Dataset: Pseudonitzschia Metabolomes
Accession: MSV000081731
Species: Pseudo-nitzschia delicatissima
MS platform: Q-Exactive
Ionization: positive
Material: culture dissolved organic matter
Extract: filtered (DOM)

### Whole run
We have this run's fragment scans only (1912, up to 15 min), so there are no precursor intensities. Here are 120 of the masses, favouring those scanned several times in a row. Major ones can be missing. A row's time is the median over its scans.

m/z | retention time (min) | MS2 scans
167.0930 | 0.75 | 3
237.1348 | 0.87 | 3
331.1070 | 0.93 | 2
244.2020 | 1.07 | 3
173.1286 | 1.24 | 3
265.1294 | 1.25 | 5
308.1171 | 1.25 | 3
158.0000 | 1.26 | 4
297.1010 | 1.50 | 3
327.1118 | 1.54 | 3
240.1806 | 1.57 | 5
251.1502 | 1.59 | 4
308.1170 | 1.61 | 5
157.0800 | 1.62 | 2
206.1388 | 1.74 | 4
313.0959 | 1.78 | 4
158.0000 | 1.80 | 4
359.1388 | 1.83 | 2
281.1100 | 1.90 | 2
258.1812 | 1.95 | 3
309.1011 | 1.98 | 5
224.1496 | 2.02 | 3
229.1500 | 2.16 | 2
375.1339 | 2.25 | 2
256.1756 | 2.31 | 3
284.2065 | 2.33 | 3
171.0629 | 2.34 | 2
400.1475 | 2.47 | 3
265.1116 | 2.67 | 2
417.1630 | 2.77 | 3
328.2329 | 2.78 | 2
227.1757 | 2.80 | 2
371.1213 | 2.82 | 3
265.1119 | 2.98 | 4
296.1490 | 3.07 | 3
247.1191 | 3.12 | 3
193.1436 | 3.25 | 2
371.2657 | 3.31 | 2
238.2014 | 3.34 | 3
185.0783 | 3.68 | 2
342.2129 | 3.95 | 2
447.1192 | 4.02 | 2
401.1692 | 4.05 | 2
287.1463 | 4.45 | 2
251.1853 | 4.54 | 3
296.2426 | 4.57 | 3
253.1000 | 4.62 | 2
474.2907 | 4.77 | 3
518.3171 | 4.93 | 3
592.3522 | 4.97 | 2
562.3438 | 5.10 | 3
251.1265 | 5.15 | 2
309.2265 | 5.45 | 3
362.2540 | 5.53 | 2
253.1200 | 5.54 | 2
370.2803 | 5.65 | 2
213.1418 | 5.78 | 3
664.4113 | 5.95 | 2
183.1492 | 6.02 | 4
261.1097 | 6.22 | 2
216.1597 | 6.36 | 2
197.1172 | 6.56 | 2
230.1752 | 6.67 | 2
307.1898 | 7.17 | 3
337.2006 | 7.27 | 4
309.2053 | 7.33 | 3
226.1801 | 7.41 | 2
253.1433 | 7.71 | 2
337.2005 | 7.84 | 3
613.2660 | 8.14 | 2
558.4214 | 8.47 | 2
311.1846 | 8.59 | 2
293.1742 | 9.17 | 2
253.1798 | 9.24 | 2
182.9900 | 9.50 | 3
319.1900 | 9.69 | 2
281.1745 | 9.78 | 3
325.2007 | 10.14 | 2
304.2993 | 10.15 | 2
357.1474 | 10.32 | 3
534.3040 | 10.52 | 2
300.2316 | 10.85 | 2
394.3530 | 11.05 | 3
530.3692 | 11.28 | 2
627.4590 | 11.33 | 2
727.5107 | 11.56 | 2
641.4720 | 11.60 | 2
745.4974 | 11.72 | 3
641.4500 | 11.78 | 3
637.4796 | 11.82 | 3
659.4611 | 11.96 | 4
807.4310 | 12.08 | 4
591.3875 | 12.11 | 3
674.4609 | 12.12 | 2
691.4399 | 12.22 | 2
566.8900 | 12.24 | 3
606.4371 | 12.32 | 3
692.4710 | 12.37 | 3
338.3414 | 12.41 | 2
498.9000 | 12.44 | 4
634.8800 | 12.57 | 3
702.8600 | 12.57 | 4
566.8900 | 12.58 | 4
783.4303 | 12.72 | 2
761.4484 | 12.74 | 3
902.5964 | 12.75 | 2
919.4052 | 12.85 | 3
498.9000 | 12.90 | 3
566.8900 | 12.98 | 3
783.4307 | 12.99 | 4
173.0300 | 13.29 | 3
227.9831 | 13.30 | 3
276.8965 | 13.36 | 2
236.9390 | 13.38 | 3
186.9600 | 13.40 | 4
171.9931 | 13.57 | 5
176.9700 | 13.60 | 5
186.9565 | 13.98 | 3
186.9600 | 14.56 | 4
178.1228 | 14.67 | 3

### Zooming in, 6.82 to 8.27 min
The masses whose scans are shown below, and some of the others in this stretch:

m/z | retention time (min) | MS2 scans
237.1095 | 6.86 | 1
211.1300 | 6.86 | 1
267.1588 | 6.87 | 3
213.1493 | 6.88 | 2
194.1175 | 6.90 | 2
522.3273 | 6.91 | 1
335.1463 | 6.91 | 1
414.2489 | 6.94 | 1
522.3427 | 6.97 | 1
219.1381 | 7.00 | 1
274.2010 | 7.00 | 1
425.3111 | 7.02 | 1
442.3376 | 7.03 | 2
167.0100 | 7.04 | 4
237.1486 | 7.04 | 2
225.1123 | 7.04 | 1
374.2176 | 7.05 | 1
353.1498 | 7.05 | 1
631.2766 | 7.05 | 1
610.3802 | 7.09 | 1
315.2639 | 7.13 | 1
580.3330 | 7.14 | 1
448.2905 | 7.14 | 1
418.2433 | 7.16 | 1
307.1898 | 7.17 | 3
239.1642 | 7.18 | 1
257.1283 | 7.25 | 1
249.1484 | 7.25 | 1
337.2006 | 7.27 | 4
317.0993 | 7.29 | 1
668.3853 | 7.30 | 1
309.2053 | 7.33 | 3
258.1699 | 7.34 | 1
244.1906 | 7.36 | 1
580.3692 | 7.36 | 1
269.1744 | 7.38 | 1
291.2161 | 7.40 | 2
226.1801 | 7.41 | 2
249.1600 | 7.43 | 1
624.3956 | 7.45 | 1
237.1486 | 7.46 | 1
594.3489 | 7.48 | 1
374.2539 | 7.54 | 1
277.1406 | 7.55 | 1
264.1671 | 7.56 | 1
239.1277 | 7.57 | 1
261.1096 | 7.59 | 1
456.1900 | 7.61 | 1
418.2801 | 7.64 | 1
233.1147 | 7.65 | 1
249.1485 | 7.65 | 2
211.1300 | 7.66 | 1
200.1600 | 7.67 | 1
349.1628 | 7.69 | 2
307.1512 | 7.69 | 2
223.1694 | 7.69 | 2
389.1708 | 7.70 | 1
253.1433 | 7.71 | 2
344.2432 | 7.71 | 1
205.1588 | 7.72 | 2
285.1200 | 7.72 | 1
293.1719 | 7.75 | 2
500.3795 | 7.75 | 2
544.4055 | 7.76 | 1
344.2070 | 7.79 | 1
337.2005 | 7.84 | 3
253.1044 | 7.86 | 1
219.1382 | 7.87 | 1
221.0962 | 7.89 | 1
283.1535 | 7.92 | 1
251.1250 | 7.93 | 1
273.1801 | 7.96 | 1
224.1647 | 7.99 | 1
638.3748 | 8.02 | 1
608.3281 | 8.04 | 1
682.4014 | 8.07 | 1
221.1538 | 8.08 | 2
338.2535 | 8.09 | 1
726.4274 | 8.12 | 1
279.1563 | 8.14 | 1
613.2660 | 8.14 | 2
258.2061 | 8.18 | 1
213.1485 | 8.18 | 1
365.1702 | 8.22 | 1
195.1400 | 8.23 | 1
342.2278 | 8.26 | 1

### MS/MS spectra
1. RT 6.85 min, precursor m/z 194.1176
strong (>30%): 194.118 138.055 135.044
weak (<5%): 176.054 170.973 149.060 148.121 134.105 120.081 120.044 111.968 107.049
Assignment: Ion C11H16NO2+, likely [M+H]+ of C11H15NO2; structure open. (p = 0.97). Class: Benzene and substituted derivatives.
Chance of each structure for C11H15NO2 [M+H]+:
- Butyl 4-aminobenzoate, CCCCOC(=O)c1ccc(N)cc1 0.19
- Isobutamben, CC(C)COC(=O)c1ccc(N)cc1 0.12
- none of these 0.69

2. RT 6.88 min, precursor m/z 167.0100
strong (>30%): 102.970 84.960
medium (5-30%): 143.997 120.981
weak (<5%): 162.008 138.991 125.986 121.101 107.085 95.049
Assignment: Likely calcium adduct ion: CaC3H8N2O2Na+. (p = 0.86)

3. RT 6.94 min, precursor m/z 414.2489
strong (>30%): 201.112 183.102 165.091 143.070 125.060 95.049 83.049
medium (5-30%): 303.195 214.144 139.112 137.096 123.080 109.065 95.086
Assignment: Assigned ions: 183.102 C10H15O3+, 165.091 C10H13O2+. Ion C21H36NO7+, likely [M+H]+ of C21H35NO7; structure open. (p = 0.90)

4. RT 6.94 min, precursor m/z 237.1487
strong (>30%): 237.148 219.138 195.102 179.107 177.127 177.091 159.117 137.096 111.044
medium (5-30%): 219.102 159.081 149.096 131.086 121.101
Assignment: Fragment formulas: 179.107 C11H15O2+, 177.091 C11H13O2+, 111.044 C6H7O2+. The ion is C14H21O3+. (p = 1.00)

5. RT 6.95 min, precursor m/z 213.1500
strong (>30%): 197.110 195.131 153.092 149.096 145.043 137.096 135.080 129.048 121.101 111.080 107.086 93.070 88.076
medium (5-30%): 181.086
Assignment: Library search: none. No confident formula. Low-mass fragments fit 153.092 C9H13O2+, 137.096 C9H13O+, 121.101 C9H13+, 107.086 C8H11+, 93.070 C7H9+.

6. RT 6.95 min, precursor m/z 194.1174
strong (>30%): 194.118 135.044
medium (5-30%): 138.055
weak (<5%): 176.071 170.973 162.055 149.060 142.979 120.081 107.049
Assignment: Assigned ions: 138.055 C7H8NO2+, 135.044 C8H7O2+, 107.049 C7H7O+. The ion is C11H16NO2+. (p = 0.99).
Chance of each structure for C11H16NO2 [M]+:
- (4-carboxyphenyl)methyl-trimethylazanium, C[N+](C)(C)Cc1ccc(C(=O)O)cc1 0.15
- C[N+](C)(C)CC(=O)c1ccc(O)cc1 (in silico) 0.07
- none of these 0.78

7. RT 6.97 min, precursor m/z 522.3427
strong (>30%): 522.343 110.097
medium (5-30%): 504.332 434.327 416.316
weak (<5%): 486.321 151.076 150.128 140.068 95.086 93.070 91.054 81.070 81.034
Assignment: The ion is C29H48NO7+. (p = 0.99)

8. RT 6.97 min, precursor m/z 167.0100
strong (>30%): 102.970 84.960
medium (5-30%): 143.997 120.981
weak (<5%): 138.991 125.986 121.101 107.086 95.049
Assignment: Likely calcium adduct ion: CaC3H8N2O2Na+. (p = 0.86)

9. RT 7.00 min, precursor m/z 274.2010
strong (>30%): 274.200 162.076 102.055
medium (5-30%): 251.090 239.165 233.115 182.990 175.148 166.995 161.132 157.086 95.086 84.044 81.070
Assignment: Fragments: 239.165 C14H23O3+, 175.148 C13H19+, 162.076 C6H12NO4+, 102.055 C4H8NO2+, 95.086 C7H11+, 84.044 C4H6NO+. Ion C14H28NO4+, likely [M+H]+ of C14H27NO4; structure open. (p = 0.79) Class: Carboxylic acids and derivatives.

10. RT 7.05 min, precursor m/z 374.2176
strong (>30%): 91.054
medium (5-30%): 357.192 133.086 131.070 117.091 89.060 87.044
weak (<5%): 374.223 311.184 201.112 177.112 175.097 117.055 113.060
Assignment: Ion C18H32NO7+, likely [M+NH4]+ of C18H28O7; structure open. (p = 0.96).
Chance of each structure for C18H28O7 [M+NH4]+:
- COC(=O)COCCOCCOCCOCCOCc1ccccc1 0.08
- O=C(CCOCCOCCOCCOCCO)OCc1ccccc1 0.08
- O=C(O)CCOCCOCCOCCOCCOCc1ccccc1 0.08
- none of these 0.76

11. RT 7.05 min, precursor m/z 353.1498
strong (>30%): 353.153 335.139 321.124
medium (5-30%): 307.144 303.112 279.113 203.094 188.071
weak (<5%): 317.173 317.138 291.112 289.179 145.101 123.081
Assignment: Fragment formulas: 335.139 C20H19N2O3+, 321.124 C19H17N2O3+. The ion is C20H21N2O4+. (p = 0.99)

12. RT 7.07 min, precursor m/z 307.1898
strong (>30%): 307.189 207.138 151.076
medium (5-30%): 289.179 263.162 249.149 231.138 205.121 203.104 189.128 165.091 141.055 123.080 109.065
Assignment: Peaks explained: 207.138 C13H19O2+, 189.128 C13H17O+, 151.076 C9H11O2+. The ion is C18H27O4+. (p = 0.98)

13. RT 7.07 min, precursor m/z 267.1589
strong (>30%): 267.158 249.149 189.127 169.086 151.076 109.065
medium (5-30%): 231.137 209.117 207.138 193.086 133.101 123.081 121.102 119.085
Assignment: Assigned ions: 249.149 C15H21O3+, 193.086 C11H13O3+, 189.127 C13H17O+, 169.086 C9H13O3+, 151.076 C9H11O2+, 109.065 C7H9O+. The ion is C15H23O4+. (p = 1.00)

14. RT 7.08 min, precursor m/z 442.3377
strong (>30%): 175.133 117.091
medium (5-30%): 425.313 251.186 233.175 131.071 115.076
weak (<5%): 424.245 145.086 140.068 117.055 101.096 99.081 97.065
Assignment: Assigned ions: 425.313 C21H45O8+, 233.175 C12H25O4+, 175.133 C9H19O3+, 131.071 C6H11O3+, 117.091 C6H13O2+, 115.076 C6H11O2+. Likely PPG (7), CC(O)COC(C)COC(C)COC(C)COC(C)COC(C)COC(C)CO (C21H44O8, [M+NH4]+). (p = 0.76). Class: Organooxygen compounds.
Chance of each structure for C21H44O8 [M+NH4]+:
- PPG (7), CC(O)COC(C)COC(C)COC(C)COC(C)COC(C)COC(C)CO 0.76
- CC(O)COCC(C)OCC(C)OCC(C)OCC(C)OCC(C)OCC(C)O 0.04
- none of these 0.20

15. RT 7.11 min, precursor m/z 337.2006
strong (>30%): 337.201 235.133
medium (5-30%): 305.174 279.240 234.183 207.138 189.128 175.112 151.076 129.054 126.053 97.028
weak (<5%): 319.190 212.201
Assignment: Assigned product ions: 235.133 C14H19O3+, 151.076 C9H11O2+, 97.028 C5H5O2+. Ion C19H29O5+, likely [M+H]+ of C19H28O5; structure open. (p = 0.82)

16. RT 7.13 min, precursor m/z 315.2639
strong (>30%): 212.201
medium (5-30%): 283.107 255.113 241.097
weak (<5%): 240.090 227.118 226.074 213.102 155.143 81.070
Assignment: Fragment formulas: 212.201 C13H26NO+, 155.143 C10H19O+. The ion is C17H35N2O3+. (p = 0.99)

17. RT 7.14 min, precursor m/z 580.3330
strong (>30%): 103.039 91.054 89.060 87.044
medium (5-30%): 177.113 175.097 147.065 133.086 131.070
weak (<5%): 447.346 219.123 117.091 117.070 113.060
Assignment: Assigned ions: 91.054 C7H7+, 87.044 C4H7O2+. Ion C27H50NO12+, likely [M+NH4]+ of C27H46O12; structure open. (p = 0.98). Class: Benzene and substituted derivatives.
Chance of each structure for C27H46O12 [M+NH4]+:
- O=C(O)COCCOCCOCCOCCOCCOCCOCCOCCOCCOCc1ccccc1 0.48
- O=C(COCCOCCOCCOCCOCCOCCOCCOCCOCCO)OCc1ccccc1 (in silico) 0.05
- none of these 0.47

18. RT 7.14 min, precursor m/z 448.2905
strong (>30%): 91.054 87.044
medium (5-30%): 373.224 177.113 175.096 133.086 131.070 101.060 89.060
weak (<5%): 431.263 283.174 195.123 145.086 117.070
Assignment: Ion C22H42NO8+, likely [M+NH4]+ of C22H38O8; structure open. (p = 0.90). Class: Benzene and substituted derivatives.
Chance of each structure for C22H38O8 [M+NH4]+:
- OCCOCCOCCOCCOCCOCCOCCCOCc1ccccc1 0.11
- none of these 0.89

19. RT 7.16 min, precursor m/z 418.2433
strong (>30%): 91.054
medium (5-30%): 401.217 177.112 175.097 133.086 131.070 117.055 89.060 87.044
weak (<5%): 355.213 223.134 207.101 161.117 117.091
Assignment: Assigned ions: 133.086 C6H13O3+, 131.070 C6H11O3+, 117.055 C5H9O3+, 91.054 C7H7+, 89.060 C4H9O2+, 87.044 C4H7O2+. Ion C20H36NO8+, likely [M+NH4]+ of C20H32O8; structure open. (p = 0.99). Class: Benzene and substituted derivatives.
Chance of each structure for C20H32O8 [M+NH4]+:
- O=C(O)CCOCCOCCOCCOCCOCCOCc1ccccc1 0.23
- O=C(CCOCCOCCOCCOCCOCCO)OCc1ccccc1 0.13
- none of these 0.64

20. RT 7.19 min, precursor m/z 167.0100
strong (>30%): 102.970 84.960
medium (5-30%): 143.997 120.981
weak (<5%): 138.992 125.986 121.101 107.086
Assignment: Likely calcium adduct ion: CaC3H8N2O2Na+. (p = 0.86)

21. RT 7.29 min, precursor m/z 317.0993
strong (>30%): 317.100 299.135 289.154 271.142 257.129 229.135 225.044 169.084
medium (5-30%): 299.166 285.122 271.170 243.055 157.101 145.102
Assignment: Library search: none. No confident formula. Low-mass fragments fit 145.102 C11H13+.

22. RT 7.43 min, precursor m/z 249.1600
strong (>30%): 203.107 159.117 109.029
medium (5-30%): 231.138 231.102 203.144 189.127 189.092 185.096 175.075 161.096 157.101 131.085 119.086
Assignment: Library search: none. Tentative formulas, best first: C14H21N2O2+ 0.42. Low-mass fragments fit 159.117 C12H15+, 157.101 C12H13+, 131.085 C10H11+, 119.086 C9H11+, 109.029 C6H5O2+.

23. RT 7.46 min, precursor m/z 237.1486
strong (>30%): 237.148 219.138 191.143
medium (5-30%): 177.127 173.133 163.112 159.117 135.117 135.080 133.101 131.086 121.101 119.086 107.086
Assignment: Peaks explained: 219.138 C14H19O2+, 191.143 C13H19O+, 177.127 C12H17O+, 135.080 C9H11O+. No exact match. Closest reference: Terrecyclic Acid, C=C1C(=O)CC2C3CCC(C(=O)O)C12CC3(C)C ([M+H]+ 249.1485), shifted by -12.0000 (-C). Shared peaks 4, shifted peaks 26. Formula C14H20O3, [M+H]+. The scaffold is a hypothesis.

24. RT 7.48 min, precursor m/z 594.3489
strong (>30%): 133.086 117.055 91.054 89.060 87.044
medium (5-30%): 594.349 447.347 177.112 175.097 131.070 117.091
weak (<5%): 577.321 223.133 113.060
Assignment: Peaks explained: 133.086 C6H13O3+, 131.070 C6H11O3+, 117.055 C5H9O3+, 91.054 C7H7+, 89.060 C4H9O2+, 87.044 C4H7O2+. Ion C28H52NO12+, likely [M+NH4]+ of C28H48O12; structure open. (p = 0.84).
Chance of each structure for C28H48O12 [M+NH4]+:
- O=C(O)CCOCCOCCOCCOCCOCCOCCOCCOCCOCCOCc1ccccc1 0.19
- O=C(CCOCCOCCOCCOCCOCCOCCOCCOCCOCCO)OCc1ccccc1 0.15
- COC(=O)COCCOCCOCCOCCOCCOCCOCCOCCOCCOCc1ccccc1 0.04
- COC(=O)CCOCCOCCOCCOCCOCCOCCOCCOCC(O)COCc1ccccc1 (in silico) 0.03
- none of these 0.59

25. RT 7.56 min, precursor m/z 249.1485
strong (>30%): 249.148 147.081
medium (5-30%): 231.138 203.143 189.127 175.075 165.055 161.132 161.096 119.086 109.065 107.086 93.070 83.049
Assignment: Fragments: 231.138 C15H19O2+, 165.055 C9H9O3+, 147.081 C10H11O+, 119.086 C9H11+. The ion is C15H21O3+. (p = 1.00)

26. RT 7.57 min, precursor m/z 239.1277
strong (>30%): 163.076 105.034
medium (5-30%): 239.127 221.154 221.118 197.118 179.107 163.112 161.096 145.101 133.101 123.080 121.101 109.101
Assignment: Assigned ions: 163.112 C11H15O+, 163.076 C10H11O2+, 105.034 C7H5O+. Ion C13H19O4+, likely [M+H]+ of C13H18O4; structure open. (p = 0.98) Class: Benzene and substituted derivatives.

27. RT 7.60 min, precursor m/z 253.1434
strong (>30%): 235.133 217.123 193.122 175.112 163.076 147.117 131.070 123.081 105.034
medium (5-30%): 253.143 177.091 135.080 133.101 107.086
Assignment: Assigned product ions: 235.133 C14H19O3+, 217.123 C14H17O2+, 193.122 C12H17O2+, 175.112 C12H15O+, 131.070 C6H11O3+, 105.034 C7H5O+. Ion C14H21O4+, likely [M+H]+ of C14H20O4; structure open. (p = 0.81)

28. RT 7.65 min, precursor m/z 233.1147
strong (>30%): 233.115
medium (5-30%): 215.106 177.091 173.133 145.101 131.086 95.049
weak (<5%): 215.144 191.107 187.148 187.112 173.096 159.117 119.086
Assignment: Ion C12H18NaO3+, likely [M+Na]+ of C12H18O3; structure open. A better scan would help confirm this. (p = 0.75)

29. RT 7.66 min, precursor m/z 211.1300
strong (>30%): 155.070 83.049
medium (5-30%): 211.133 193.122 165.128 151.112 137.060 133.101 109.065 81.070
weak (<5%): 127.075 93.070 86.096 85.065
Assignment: Peaks explained: 155.070 C8H11O3+, 137.060 C8H9O2+, 109.065 C7H9O+, 83.049 C5H7O+. The ion is C12H19O3+. (p = 0.92)

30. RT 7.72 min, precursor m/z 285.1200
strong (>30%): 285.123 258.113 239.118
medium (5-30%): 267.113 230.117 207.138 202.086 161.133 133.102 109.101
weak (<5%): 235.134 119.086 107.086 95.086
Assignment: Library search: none. No confident formula. Low-mass fragments fit 161.133 C12H17+, 133.102 C10H13+, 119.086 C9H11+, 109.101 C8H13+, 107.086 C8H11+.

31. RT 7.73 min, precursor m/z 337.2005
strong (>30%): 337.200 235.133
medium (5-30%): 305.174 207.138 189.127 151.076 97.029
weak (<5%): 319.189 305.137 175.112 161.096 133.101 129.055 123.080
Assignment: Ion C19H29O5+, likely [M+H]+ of C19H28O5; structure open. (p = 0.82)

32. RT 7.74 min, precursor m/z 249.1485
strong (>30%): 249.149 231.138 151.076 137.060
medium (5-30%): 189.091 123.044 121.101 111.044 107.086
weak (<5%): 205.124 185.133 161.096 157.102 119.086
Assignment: Assigned product ions: 231.138 C15H19O2+, 137.060 C8H9O2+. The ion is C15H21O3+. (p = 1.00)

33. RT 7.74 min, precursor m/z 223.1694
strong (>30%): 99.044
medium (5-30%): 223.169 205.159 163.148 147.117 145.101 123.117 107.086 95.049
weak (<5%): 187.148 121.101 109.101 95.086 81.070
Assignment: Fragment formulas: 205.159 C14H21O+, 163.148 C12H19+, 147.117 C11H15+, 107.086 C8H11+, 99.044 C5H7O2+, 95.049 C6H7O+. The ion is C14H23O2+. (p = 1.00)

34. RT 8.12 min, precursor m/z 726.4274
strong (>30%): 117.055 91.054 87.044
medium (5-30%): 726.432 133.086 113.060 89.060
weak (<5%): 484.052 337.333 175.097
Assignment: Ion formula probably C32H65NNaO15+. This ion alone may not settle the call. (p = 0.69)

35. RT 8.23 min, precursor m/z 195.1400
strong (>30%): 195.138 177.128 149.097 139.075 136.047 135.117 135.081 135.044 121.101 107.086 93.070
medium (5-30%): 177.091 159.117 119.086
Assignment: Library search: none. No confident formula. Low-mass fragments fit 149.097 C10H13O+, 135.117 C10H15+, 121.101 C9H13+, 107.086 C8H11+, 93.070 C7H9+.

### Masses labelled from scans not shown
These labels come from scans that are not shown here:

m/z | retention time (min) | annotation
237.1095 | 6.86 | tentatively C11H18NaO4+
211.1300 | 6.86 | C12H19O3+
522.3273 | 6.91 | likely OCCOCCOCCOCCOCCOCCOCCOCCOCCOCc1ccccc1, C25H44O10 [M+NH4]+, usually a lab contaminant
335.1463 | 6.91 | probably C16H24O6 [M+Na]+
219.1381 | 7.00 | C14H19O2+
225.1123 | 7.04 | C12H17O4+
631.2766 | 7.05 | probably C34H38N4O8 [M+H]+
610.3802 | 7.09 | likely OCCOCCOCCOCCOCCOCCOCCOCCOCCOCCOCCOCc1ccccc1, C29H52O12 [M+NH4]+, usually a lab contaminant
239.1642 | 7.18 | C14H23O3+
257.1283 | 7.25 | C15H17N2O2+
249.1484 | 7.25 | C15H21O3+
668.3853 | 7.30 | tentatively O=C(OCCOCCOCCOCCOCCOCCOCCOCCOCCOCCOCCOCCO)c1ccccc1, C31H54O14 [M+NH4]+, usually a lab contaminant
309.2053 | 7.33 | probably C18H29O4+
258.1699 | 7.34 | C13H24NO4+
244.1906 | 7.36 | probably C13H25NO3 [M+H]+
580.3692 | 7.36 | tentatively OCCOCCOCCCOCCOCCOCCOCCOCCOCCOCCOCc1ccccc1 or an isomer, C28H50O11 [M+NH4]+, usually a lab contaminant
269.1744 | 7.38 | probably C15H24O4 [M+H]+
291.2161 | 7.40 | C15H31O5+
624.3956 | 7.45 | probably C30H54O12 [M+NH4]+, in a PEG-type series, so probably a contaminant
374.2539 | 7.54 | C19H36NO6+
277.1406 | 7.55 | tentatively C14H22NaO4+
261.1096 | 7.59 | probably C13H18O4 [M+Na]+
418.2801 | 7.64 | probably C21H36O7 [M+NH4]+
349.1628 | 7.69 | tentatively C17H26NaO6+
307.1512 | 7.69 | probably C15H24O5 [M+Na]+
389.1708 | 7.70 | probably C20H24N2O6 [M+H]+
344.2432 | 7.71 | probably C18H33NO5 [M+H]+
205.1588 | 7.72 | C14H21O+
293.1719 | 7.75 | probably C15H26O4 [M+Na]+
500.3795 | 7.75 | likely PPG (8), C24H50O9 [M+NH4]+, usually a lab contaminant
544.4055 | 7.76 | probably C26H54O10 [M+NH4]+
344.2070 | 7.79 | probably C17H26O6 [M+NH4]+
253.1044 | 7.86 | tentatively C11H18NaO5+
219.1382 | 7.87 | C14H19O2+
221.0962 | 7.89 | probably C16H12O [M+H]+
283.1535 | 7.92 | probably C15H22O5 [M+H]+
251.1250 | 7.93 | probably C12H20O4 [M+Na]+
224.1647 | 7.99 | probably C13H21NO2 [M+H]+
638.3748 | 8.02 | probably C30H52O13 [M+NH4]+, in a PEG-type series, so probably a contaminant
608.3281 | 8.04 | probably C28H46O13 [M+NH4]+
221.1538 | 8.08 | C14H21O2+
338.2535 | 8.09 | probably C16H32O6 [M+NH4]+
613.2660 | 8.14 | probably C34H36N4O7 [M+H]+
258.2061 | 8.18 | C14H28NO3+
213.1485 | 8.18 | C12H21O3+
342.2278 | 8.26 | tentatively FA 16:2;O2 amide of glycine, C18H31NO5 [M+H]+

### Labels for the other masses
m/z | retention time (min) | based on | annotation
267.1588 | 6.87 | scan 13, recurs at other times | C15H23O4+ (perhaps background, or a peak's tail)
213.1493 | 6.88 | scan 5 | not assigned
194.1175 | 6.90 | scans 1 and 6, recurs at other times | probably C11H15NO2 [M+H]+ (perhaps background, or a peak's tail)
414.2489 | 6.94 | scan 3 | probably C21H35NO7 [M+H]+
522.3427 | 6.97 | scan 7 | C29H48NO7+
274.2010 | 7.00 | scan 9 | probably C14H27NO4 [M+H]+
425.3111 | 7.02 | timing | probably [M+H]+ of the molecule that gives 442.3376 (likely PPG (7)), usually a lab contaminant
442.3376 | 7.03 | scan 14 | likely PPG (7), C21H44O8 [M+NH4]+, usually a lab contaminant
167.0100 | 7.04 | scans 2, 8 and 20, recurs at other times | probably a calcium adduct ion (perhaps background, or a peak's tail)
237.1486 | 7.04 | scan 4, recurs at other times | C14H21O3+ (perhaps background, or a peak's tail)
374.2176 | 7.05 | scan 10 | probably C18H28O7 [M+NH4]+
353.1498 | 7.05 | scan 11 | C20H21N2O4+
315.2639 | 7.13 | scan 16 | C17H35N2O3+
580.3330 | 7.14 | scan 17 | probably C27H46O12 [M+NH4]+
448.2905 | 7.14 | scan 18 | probably C22H38O8 [M+NH4]+, in a PEG-type series, so probably a contaminant
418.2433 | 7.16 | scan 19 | probably C20H32O8 [M+NH4]+
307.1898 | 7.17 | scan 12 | C18H27O4+
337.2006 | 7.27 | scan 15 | probably C19H28O5 [M+H]+
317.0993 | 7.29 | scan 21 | not assigned
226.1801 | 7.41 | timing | probably [M+H-H2O]+ of the molecule that gives 244.1906 (C13H25NO3)
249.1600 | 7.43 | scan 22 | not assigned
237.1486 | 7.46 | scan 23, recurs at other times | probably C14H20O3 [M+H]+ (perhaps background, or a peak's tail)
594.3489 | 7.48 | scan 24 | probably C28H48O12 [M+NH4]+, in a PEG-type series, so probably a contaminant
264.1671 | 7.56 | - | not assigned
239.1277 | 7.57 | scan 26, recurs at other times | probably C13H18O4 [M+H]+ (perhaps background, or a peak's tail)
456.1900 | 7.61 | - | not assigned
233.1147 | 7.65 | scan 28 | probably C12H18O3 [M+Na]+
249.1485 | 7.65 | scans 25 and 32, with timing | probably [M+H-2H2O]+ of the molecule that gives 307.1512 (C15H24O5)
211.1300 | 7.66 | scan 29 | C12H19O3+
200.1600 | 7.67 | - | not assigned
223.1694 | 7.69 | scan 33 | C14H23O2+
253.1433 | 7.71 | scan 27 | probably C14H20O4 [M+H]+
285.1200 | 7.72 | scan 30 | not assigned
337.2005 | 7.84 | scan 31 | probably C19H28O5 [M+H]+
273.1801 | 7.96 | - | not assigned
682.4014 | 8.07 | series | probably a PEG-type polymer or detergent, one of a series 44.026 Da apart in neutral mass
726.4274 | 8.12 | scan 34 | tentatively C32H65NNaO15+, in a PEG-type series, so probably a contaminant
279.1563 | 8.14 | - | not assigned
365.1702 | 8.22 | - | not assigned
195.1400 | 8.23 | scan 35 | not assigned

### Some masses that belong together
- At 7.03 min, 2 masses probably come from one molecule, likely PPG (7) (C21H44O8), usually a lab contaminant: 442.3376 [M+NH4]+ and 425.3111 [M+H]+.
- At 7.36 min, 2 masses probably come from one molecule, C13H25NO3: 244.1906 [M+H]+ and 226.1801 [M+H-H2O]+.
- At 7.69 min, 2 masses probably come from one molecule, C15H24O5: 307.1512 [M+Na]+ and 249.1485 [M+H-2H2O]+.